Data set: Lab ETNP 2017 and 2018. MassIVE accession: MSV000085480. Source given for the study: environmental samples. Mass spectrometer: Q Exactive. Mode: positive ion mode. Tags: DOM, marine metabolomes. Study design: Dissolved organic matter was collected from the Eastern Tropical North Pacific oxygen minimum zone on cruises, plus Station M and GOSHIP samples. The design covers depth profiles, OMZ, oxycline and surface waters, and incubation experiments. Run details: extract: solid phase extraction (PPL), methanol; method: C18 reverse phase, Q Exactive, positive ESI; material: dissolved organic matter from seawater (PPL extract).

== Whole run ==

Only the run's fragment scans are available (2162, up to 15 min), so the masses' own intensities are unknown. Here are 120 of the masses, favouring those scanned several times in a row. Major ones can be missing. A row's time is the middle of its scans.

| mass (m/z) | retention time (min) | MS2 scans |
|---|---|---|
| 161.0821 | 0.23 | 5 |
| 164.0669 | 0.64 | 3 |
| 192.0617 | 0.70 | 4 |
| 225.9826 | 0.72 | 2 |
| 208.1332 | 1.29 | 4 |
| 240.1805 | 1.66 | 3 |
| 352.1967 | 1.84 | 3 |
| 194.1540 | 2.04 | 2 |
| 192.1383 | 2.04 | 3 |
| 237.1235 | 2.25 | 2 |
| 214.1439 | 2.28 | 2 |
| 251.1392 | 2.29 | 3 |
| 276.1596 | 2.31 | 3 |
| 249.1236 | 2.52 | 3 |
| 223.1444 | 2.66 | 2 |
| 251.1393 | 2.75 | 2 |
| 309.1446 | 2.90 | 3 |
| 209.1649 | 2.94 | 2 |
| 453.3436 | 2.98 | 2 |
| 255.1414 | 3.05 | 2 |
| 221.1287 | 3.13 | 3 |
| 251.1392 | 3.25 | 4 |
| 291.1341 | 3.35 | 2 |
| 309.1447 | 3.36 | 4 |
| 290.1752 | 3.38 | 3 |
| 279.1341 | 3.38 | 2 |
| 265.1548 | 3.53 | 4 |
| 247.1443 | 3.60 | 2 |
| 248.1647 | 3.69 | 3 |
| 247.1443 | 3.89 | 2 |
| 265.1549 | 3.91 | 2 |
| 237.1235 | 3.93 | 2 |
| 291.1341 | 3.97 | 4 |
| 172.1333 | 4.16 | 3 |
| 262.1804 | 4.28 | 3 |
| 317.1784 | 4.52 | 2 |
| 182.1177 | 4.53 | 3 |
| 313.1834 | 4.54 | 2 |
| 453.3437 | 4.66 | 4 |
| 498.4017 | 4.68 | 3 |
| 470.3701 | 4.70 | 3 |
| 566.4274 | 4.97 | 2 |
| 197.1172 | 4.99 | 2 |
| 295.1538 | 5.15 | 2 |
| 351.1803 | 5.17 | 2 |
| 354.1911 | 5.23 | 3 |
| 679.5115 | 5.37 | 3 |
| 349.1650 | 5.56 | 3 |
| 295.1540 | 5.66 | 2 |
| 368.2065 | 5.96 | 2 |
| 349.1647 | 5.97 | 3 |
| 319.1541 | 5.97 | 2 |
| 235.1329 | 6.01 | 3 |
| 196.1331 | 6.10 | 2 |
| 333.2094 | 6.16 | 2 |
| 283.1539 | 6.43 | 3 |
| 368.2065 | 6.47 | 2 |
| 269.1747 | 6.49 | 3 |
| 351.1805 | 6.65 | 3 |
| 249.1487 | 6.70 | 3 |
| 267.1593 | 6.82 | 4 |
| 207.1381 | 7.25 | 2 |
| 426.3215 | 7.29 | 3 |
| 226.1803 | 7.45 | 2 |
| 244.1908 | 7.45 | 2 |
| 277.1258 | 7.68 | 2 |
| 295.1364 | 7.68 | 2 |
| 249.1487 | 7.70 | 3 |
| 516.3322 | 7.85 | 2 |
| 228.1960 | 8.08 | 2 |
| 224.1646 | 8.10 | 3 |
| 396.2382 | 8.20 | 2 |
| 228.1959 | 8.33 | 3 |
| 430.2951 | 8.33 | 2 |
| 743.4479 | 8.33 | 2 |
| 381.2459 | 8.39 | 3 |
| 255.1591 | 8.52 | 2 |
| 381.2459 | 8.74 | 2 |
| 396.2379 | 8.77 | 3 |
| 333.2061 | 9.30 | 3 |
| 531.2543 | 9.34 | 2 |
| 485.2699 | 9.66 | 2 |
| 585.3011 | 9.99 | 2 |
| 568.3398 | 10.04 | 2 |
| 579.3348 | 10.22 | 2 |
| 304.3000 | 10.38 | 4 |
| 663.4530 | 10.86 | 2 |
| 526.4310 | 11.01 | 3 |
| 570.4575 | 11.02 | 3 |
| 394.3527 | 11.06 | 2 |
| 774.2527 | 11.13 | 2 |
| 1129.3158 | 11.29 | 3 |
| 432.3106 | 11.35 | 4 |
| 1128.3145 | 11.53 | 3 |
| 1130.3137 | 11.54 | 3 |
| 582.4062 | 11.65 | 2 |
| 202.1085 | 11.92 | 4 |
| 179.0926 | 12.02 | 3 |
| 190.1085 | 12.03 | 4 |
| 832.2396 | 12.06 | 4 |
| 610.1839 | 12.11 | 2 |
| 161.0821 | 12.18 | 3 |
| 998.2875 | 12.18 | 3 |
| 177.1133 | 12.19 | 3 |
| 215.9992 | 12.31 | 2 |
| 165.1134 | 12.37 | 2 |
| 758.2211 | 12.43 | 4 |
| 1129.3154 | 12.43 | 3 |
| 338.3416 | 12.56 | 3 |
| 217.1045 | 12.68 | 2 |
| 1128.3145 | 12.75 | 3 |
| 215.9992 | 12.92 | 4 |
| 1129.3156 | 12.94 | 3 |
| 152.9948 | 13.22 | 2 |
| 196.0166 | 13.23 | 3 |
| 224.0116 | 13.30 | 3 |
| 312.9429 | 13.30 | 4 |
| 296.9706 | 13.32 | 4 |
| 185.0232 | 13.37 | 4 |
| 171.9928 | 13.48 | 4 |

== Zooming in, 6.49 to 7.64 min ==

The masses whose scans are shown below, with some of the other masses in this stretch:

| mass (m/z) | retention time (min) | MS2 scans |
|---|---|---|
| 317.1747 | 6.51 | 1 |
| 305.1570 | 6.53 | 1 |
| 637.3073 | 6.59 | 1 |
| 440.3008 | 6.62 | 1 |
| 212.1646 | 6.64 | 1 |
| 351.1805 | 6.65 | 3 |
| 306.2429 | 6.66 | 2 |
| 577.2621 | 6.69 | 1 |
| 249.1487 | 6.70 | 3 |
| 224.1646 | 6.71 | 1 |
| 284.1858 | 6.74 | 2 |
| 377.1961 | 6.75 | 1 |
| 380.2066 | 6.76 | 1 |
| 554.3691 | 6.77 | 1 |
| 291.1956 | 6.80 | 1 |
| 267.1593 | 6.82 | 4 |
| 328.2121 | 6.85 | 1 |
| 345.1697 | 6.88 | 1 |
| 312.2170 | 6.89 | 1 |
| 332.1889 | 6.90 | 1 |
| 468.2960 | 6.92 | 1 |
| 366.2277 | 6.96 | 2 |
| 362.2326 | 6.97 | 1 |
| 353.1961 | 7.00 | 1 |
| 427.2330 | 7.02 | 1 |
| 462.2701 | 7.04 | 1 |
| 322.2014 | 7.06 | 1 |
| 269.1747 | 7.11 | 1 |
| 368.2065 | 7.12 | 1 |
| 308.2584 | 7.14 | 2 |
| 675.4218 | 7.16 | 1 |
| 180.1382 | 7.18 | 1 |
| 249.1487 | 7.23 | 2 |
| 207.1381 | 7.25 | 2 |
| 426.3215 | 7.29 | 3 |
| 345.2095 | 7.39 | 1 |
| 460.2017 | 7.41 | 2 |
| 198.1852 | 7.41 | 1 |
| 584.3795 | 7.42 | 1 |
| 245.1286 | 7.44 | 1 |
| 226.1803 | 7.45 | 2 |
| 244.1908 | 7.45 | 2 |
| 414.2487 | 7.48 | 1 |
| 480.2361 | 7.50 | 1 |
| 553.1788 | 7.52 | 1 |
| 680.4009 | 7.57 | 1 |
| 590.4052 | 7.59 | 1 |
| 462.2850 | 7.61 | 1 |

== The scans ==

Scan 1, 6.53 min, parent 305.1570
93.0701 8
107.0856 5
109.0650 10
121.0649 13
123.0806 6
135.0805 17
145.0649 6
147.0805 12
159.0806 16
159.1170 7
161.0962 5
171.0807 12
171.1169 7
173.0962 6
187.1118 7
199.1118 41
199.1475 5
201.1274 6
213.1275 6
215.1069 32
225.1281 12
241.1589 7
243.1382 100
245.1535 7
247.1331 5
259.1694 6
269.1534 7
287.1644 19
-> Ion formula probably C18H25O2S+.
Annotated peaks: 269.1534: C18H21O2+; 259.1694: C17H23O2+ (CH2S lost); 245.1535: C16H21O2+ (C2H4S lost); 243.1382: C16H19O2+ (C2H6S lost); 241.1589: C17H21O+ (CH4OS lost); 225.1281: C16H17O+; 215.1069: C14H15O2+ (C4H10S lost); 213.1275: C15H17O+ (C3H8OS lost); 201.1274: C14H17O+; 199.1475: C15H19+; 199.1118: C14H15O+; 187.1118: C13H15O+; 173.0962: C12H13O+; 171.1169: C13H15+; 171.0807: C12H11O+; 161.0962: C11H13O+; 159.1170: C12H15+; 159.0806: C11H11O+; 147.0805: C10H11O+; 145.0649: C10H9O+; 135.0805: C9H11O+; 123.0806: C8H11O+; 121.0649: C8H9O+; 109.0650: C7H9O+; 107.0856: C8H11+; 93.0701: C7H9+
Ranked candidates: 0.07 CC12CCC3C(C(S)CC4=CC(=O)C=CC43C)C1COC2 as [M+H]+; 0.06 CC12CCC3C(CC(S)C4=CC(=O)C=CC43C)C1COC2 as [M+H]+; 0.05 C[S+](C)CCOC(=O)C(c1ccccc1)C1C=CCCC1 as [M]+; 0.82 other

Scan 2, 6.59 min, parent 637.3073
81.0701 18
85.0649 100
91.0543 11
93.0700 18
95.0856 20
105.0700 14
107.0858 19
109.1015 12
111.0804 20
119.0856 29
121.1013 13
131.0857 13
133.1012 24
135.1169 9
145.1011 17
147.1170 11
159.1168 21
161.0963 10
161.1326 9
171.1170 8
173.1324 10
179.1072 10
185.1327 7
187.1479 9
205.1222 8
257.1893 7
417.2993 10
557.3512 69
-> Precursor loses SO3 to 557.3512. Low-mass fragments fit 173.1324 C13H17+, 171.1170 C13H15+, 161.1326 C12H17+, 159.1168 C12H15+, 147.1170 C11H15+, 145.1011 C11H13+, 135.1169 C10H15+, 133.1012 C10H13+, 131.0857 C10H11+, 121.1013 C9H13+, 119.0856 C9H11+, 111.0804 C7H11O+, 109.1015 C8H13+, 107.0858 C8H11+, 105.0700 C8H9+, 95.0856 C7H11+, 93.0700 C7H9+, 91.0543 C7H7+, 85.0649 C5H9O+, 81.0701 C6H9+.

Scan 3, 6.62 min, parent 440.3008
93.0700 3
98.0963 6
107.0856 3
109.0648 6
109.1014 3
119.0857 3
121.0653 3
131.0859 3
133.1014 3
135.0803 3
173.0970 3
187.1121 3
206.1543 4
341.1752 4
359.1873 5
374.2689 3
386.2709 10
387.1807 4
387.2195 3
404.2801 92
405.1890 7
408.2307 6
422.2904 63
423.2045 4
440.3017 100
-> Likely formula C24H41NO6 ([M+H]+, ion C24H42NO6+).
Annotated peaks: 440.3017: C24H42NO6+ precursor; 422.2904: C24H40NO5+ (H2O lost); 404.2801: C24H38NO4+ (2 H2O lost); 206.1543: C13H20NO+; 109.0648: C7H9O+; 98.0963: C6H12N+

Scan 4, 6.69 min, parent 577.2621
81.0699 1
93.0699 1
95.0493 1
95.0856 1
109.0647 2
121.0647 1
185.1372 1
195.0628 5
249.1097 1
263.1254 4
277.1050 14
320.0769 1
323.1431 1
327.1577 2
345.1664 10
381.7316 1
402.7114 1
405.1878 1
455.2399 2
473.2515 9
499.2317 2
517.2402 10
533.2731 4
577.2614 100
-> Likely formula C28H42O11 ([M+Na]+, ion C28H42NaO11+).
Annotated peaks: 577.2614: C28H42NaO11+ precursor; 533.2731: C27H42NaO9+ (CO2 lost); 517.2402: C26H38NaO9+ (C2H4O2 lost); 473.2515: C25H38NaO7+; 455.2399: C25H36NaO6+; 405.1878: C20H30NaO7+; 345.1664: C18H26NaO5+; 327.1577: C18H24NaO4+; 277.1050: C13H18NaO5+; 263.1254: C13H20NaO4+; 249.1097: C12H18NaO4+; 195.0628: C8H12NaO4+; 121.0647: C8H9O+; 109.0647: C7H9O+; 95.0856: C7H11+; 95.0493: C6H7O+; 93.0699: C7H9+; 81.0699: C6H9+

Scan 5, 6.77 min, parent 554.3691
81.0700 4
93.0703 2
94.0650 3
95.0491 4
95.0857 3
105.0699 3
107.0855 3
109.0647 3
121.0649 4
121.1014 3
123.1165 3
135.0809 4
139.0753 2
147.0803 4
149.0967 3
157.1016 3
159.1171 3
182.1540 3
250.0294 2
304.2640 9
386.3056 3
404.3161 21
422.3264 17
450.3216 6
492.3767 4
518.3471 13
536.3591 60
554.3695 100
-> Ion formula C30H52NO8+; adduct and structure open.
Annotated peaks: 554.3695: C30H52NO8+ precursor; 536.3591: C30H50NO7+ (H2O lost); 518.3471: C30H48NO6+ (2 H2O lost); 450.3216: C26H44NO5+; 422.3264: C25H44NO4+; 404.3161: C25H42NO3+; 386.3056: C25H40NO2+; 304.2640: C20H34NO+; 182.1540: C11H20NO+; 159.1171: C12H15+; 157.1016: C12H13+; 149.0967: C10H13O+; 147.0803: C10H11O+; 135.0809: C9H11O+; 123.1165: C9H15+; 121.1014: C9H13+; 121.0649: C8H9O+; 109.0647: C7H9O+; 107.0855: C8H11+; 105.0699: C8H9+; 95.0857: C7H11+; 95.0491: C6H7O+; 94.0650: C6H8N+; 81.0700: C6H9+

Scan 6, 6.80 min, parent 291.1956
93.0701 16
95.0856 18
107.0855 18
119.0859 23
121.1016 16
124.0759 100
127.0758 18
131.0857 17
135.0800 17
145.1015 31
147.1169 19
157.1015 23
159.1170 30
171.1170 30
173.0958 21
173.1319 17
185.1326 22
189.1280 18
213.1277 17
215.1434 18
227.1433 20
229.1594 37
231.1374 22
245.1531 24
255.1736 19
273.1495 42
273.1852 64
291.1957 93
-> Ion formula C18H27O3+; adduct and structure open.
Annotated peaks: 291.1957: C18H27O3+ precursor; 273.1852: C18H25O2+ (H2O lost); 255.1736: C18H23O+ (2 H2O lost); 245.1531: C16H21O2+ (C2H6O lost); 231.1374: C15H19O2+ (C3H8O lost); 229.1594: C16H21O+ (C2H6O2 lost); 227.1433: C16H19O+; 215.1434: C15H19O+ (C3H8O2 lost); 213.1277: C15H17O+; 189.1280: C13H17O+; 185.1326: C14H17+; 173.1319: C13H17+; 173.0958: C12H13O+; 171.1170: C13H15+; 159.1170: C12H15+; 157.1015: C12H13+; 147.1169: C11H15+; 145.1015: C11H13+; 135.0800: C9H11O+; 131.0857: C10H11+; 127.0758: C7H11O2+; 121.1016: C9H13+; 119.0859: C9H11+; 107.0855: C8H11+; 95.0856: C7H11+; 93.0701: C7H9+

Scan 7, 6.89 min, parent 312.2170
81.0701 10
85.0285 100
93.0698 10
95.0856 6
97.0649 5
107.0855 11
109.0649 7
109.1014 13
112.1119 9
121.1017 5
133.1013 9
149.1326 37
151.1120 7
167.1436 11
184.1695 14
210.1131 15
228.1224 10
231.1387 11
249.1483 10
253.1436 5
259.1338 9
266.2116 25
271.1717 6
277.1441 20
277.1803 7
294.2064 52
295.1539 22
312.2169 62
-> acylcarnitine; CAR 10:2; C17H29NO4; [M+H]+. Double-bond position and branching are not determined.
Annotated peaks: 312.2169: C17H30NO4+ precursor; 294.2064: C17H28NO3+ (H2O lost); 277.1803: C17H25O3+ (H2O + NH3 lost); 266.2116: C16H28NO2+ (CH2O2 lost); 253.1436: C14H21O4+ (C3H9N lost); 249.1483: C15H21O3+; 231.1387: C15H19O2+; 228.1224: C11H18NO4+ (C6H12 lost); 210.1131: C11H16NO3+; 184.1695: C11H22NO+; 167.1436: C11H19O+; 151.1120: C10H15O+; 149.1326: C11H17+; 133.1013: C10H13+; 121.1017: C9H13+; 112.1119: C7H14N+; 109.1014: C8H13+; 109.0649: C7H9O+; 107.0855: C8H11+; 97.0649: C6H9O+; 95.0856: C7H11+; 93.0698: C7H9+; 85.0285: C4H5O2+; 81.0701: C6H9+

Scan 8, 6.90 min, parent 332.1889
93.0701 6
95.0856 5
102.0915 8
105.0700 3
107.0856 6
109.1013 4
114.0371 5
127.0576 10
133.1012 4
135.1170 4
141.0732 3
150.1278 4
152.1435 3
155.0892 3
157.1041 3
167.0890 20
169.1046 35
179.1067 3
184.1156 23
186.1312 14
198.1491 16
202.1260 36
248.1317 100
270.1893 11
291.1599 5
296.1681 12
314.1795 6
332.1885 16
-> Likely formula C16H29NO4S ([M+H]+, ion C16H30NO4S+).
Annotated peaks: 332.1885: C16H30NO4S+ precursor; 314.1795: C16H28NO3S+ (H2O lost); 296.1681: C16H26NO2S+ (2 H2O lost); 270.1893: C15H28NOS+ (CH2O3 lost); 248.1317: C11H22NO3S+ (C5H8O lost); 202.1260: C10H20NOS+; 198.1491: C11H20NO2+; 186.1312: C10H20NS+; 184.1156: C10H18NS+; 169.1046: C10H17S+; 167.0890: C10H15S+; 135.1170: C10H15+; 127.0576: C7H11S+; 114.0371: C5H8NS+; 107.0856: C8H11+; 102.0915: C5H12NO+; 95.0856: C7H11+; 93.0701: C7H9+

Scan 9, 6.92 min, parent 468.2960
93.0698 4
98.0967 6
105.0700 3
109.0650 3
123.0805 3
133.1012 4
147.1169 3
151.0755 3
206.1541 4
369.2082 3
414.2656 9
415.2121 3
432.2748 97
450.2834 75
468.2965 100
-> Likely formula C25H41NO7 ([M+H]+, ion C25H42NO7+).
Annotated peaks: 468.2965: C25H42NO7+ precursor; 432.2748: C25H38NO5+ (2 H2O lost); 206.1541: C13H20NO+; 98.0967: C6H12N+; 93.0698: C7H9+

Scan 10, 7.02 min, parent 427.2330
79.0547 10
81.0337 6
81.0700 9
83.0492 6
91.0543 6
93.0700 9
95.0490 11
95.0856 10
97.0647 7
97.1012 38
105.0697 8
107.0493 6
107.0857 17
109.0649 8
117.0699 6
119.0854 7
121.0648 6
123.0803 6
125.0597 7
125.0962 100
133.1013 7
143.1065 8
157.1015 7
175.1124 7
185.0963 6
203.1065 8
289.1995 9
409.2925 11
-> Likely formula C22H34O8 ([M+H]+, ion C22H35O8+).
Annotated peaks: 203.1065: C13H15O2+; 185.0963: C13H13O+; 175.1124: C12H15O+; 157.1015: C12H13+; 143.1065: C8H15O2+; 133.1013: C10H13+; 125.0962: C8H13O+; 125.0597: C7H9O2+; 123.0803: C8H11O+; 121.0648: C8H9O+; 119.0854: C9H11+; 117.0699: C9H9+; 109.0649: C7H9O+; 107.0857: C8H11+; 107.0493: C7H7O+; 105.0697: C8H9+; 97.1012: C7H13+; 97.0647: C6H9O+; 95.0856: C7H11+; 95.0490: C6H7O+; 93.0700: C7H9+; 91.0543: C7H7+; 83.0492: C5H7O+; 81.0700: C6H9+; 81.0337: C5H5O+; 79.0547: C6H7+

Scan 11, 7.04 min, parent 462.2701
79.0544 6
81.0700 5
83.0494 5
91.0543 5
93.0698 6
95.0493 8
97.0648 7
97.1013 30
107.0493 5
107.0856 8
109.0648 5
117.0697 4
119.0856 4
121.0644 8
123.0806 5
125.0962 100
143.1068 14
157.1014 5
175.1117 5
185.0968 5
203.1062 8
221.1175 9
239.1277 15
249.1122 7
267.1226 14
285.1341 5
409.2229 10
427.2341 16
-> Likely formula C22H36O9 ([M+NH4]+, ion C22H40NO9+).
Annotated peaks: 427.2341: C22H35O8+ (H2O + NH3 lost); 409.2229: C22H33O7+ (2 H2O + NH3 lost); 285.1341: C14H21O6+; 249.1122: C14H17O4+; 239.1277: C13H19O4+; 221.1175: C13H17O3+; 203.1062: C13H15O2+; 185.0968: C13H13O+; 175.1117: C12H15O+; 157.1014: C12H13+; 143.1068: C8H15O2+; 125.0962: C8H13O+; 123.0806: C8H11O+; 121.0644: C8H9O+; 119.0856: C9H11+; 117.0697: C9H9+; 109.0648: C7H9O+; 107.0856: C8H11+; 107.0493: C7H7O+; 97.1013: C7H13+; 97.0648: C6H9O+; 95.0493: C6H7O+; 93.0698: C7H9+; 91.0543: C7H7+; 83.0494: C5H7O+; 81.0700: C6H9+; 79.0544: C6H7+

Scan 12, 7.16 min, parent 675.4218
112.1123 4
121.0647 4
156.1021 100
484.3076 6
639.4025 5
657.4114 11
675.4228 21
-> Best formula C37H58N2O9 as [M+H]+; not identified further.
Annotated peaks: 675.4228: C37H59N2O9+ precursor; 657.4114: C37H57N2O8+ (H2O lost); 639.4025: C37H55N2O7+ (2 H2O lost); 484.3076: C29H42NO5+; 156.1021: C8H14NO2+; 121.0647: C8H9O+; 112.1123: C7H14N+

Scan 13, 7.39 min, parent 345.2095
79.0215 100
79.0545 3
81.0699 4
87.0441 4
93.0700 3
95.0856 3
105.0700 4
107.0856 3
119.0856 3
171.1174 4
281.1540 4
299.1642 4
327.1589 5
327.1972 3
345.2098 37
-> Tentative formulas, best first: C18H33O4S+, score 0.44.

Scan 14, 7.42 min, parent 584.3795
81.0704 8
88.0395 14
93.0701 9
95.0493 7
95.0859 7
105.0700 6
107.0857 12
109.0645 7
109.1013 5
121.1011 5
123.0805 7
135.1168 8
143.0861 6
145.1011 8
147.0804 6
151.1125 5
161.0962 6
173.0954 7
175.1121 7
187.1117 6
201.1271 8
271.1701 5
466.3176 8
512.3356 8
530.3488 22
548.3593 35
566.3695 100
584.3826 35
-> Ion formula C31H54NO9+; adduct and structure open.
Annotated peaks: 584.3826: C31H54NO9+ precursor; 566.3695: C31H52NO8+ (H2O lost); 548.3593: C31H50NO7+ (2 H2O lost); 530.3488: C31H48NO6+ (3 H2O lost); 512.3356: C31H46NO5+; 466.3176: C26H44NO6+; 271.1701: C18H23O2+; 201.1271: C14H17O+; 187.1117: C13H15O+; 175.1121: C12H15O+; 173.0954: C12H13O+; 161.0962: C11H13O+; 151.1125: C10H15O+; 147.0804: C10H11O+; 145.1011: C11H13+; 143.0861: C11H11+; 135.1168: C10H15+; 123.0805: C8H11O+; 121.1011: C9H13+; 109.1013: C8H13+; 109.0645: C7H9O+; 107.0857: C8H11+; 105.0700: C8H9+; 95.0859: C7H11+; 95.0493: C6H7O+; 93.0701: C7H9+; 88.0395: C3H6NO2+; 81.0704: C6H9+

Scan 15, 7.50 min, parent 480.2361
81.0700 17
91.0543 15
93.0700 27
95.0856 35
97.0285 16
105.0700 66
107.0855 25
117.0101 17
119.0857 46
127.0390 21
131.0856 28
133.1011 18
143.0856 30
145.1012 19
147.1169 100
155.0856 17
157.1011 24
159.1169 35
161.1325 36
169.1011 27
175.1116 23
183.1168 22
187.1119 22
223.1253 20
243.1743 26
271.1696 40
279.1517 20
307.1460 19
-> Low-mass fragments fit 169.1011 C13H13+, 161.1325 C12H17+, 159.1169 C12H15+, 157.1011 C12H13+, 155.0856 C12H11+, 147.1169 C11H15+, 145.1012 C11H13+, 143.0856 C11H11+, 133.1011 C10H13+, 131.0856 C10H11+, 127.0390 C6H7O3+, 119.0857 C9H11+, 107.0855 C8H11+, 105.0700 C8H9+, 97.0285 C5H5O2+, 95.0856 C7H11+, 93.0700 C7H9+, 91.0543 C7H7+, 81.0700 C6H9+. Commonly read as 91.0543 (benzyl or tropylium), though other structures fit. Tentative formulas, best first: C21H39NO9P+, score 0.46.

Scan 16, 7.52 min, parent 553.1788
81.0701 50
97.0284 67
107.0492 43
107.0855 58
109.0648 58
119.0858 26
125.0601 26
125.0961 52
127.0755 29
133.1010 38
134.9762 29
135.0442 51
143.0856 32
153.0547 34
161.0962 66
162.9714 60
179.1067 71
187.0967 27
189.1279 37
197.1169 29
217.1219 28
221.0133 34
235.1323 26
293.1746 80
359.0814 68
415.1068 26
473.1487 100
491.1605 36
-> Low-mass fragments fit 153.0547 C8H9O3+, 143.0856 C11H11+, 133.1010 C10H13+, 127.0755 C7H11O2+, 125.0961 C8H13O+, 125.0601 C7H9O2+, 119.0858 C9H11+, 109.0648 C7H9O+, 107.0855 C8H11+, 107.0492 C7H7O+, 97.0284 C5H5O2+, 81.0701 C6H9+.

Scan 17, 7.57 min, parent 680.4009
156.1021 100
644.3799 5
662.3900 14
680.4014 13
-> Ion formula probably C36H58NO11+.
Annotated peaks: 680.4014: C36H58NO11+ precursor; 662.3900: C36H56NO10+ (H2O lost); 644.3799: C36H54NO9+ (2 H2O lost); 156.1021: C8H14NO2+

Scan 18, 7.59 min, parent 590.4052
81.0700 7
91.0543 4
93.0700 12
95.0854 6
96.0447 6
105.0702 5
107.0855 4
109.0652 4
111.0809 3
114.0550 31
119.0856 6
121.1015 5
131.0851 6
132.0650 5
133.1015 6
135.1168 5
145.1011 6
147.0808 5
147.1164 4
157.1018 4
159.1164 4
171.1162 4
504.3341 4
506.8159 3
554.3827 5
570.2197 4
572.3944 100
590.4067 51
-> Ion formula C34H56NO7+; adduct and structure open.
Annotated peaks: 590.4067: C34H56NO7+ precursor; 572.3944: C34H54NO6+ (H2O lost); 554.3827: C34H52NO5+ (2 H2O lost); 157.1018: C12H13+; 147.0808: C10H11O+; 145.1011: C11H13+; 135.1168: C10H15+; 133.1015: C10H13+; 132.0650: C5H10NO3+; 131.0851: C10H11+; 121.1015: C9H13+; 119.0856: C9H11+; 114.0550: C5H8NO2+; 107.0855: C8H11+; 105.0702: C8H9+; 96.0447: C5H6NO+; 95.0854: C7H11+; 93.0700: C7H9+; 81.0700: C6H9+

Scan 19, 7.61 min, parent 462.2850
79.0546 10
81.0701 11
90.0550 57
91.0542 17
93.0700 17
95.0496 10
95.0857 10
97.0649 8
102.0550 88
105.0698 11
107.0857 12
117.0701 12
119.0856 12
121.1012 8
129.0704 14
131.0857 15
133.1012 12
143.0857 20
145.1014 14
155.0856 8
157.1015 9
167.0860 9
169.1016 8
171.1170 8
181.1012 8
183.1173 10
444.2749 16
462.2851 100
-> Ion formula C26H40NO6+; adduct and structure open.
Annotated peaks: 462.2851: C26H40NO6+ precursor; 444.2749: C26H38NO5+ (H2O lost); 183.1173: C14H15+; 181.1012: C14H13+; 171.1170: C13H15+; 169.1016: C13H13+; 167.0860: C13H11+; 157.1015: C12H13+; 155.0856: C12H11+; 145.1014: C11H13+; 143.0857: C11H11+; 133.1012: C10H13+; 131.0857: C10H11+; 129.0704: C10H9+; 121.1012: C9H13+; 119.0856: C9H11+; 117.0701: C9H9+; 107.0857: C8H11+; 105.0698: C8H9+; 102.0550: C4H8NO2+; 97.0649: C6H9O+; 95.0857: C7H11+; 95.0496: C6H7O+; 93.0700: C7H9+; 91.0542: C7H7+; 90.0550: C3H8NO2+; 81.0701: C6H9+; 79.0546: C6H7+

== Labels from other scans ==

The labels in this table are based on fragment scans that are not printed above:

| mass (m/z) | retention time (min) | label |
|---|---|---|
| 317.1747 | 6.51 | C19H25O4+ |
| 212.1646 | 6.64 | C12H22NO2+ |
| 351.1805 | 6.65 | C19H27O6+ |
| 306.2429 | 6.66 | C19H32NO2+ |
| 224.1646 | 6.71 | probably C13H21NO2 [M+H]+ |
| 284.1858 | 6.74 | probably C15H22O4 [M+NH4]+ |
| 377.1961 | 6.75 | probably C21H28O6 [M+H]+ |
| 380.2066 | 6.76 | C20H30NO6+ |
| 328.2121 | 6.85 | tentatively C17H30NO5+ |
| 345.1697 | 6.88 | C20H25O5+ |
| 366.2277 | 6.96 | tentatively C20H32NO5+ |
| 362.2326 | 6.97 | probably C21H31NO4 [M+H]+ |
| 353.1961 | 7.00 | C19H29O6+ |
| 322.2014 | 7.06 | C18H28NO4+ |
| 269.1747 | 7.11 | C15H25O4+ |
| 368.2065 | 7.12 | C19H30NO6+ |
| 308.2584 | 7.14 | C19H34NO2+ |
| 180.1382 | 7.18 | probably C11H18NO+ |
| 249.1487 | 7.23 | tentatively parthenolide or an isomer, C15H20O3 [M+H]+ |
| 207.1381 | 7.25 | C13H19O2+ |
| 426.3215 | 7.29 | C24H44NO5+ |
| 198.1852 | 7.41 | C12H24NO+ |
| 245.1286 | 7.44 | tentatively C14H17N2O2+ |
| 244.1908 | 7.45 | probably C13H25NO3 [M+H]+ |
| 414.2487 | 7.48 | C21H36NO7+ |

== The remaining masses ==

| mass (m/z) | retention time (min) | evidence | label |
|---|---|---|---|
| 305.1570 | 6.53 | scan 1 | tentatively C18H25O2S+ |
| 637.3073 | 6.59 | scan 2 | unknown |
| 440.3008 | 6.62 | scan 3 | probably C24H41NO6 [M+H]+ |
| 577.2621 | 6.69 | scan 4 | probably C28H42O11 [M+Na]+ |
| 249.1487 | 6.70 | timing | probably [M+H-H2O]+ of the molecule that gives 284.1858 (C15H22O4) |
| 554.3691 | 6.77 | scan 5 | C30H52NO8+ |
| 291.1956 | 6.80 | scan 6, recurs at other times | C18H27O3+ (perhaps background, or a peak's tail) |
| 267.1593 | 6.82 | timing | probably [M+H]+ of the molecule that gives 284.1858 (C15H22O4) |
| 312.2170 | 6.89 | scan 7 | CAR 10:2, C17H29NO4 [M+H]+ |
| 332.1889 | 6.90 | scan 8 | probably C16H29NO4S [M+H]+ |
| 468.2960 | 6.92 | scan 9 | probably C25H41NO7 [M+H]+ |
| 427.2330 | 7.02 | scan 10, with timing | probably [M+H-H2O]+ of the molecule that gives 462.2701 (C22H36O9) |
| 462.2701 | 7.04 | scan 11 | probably C22H36O9 [M+NH4]+ |
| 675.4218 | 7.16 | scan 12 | probably C37H58N2O9 [M+H]+ |
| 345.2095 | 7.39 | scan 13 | unknown |
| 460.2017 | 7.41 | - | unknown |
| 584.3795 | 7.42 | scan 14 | C31H54NO9+ |
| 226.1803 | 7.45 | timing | probably [M+H-H2O]+ of the molecule that gives 244.1908 (C13H25NO3) |
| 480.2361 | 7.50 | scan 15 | unknown |
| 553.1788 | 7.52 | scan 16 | unknown |
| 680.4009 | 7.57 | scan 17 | tentatively C36H58NO11+ |
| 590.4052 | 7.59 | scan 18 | C34H56NO7+ |
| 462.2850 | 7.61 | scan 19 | C26H40NO6+ |

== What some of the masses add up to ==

- At 6.74 min, 3 masses probably come from one molecule, C15H22O4: 284.1858 [M+NH4]+, 267.1593 [M+H]+ and 249.1487 [M+H-H2O]+.
- At 7.04 min, 2 masses probably come from one molecule, C22H36O9: 462.2701 [M+NH4]+ and 427.2330 [M+H-H2O]+.
- At 7.45 min, 2 masses probably come from one molecule, C13H25NO3: 244.1908 [M+H]+ and 226.1803 [M+H-H2O]+.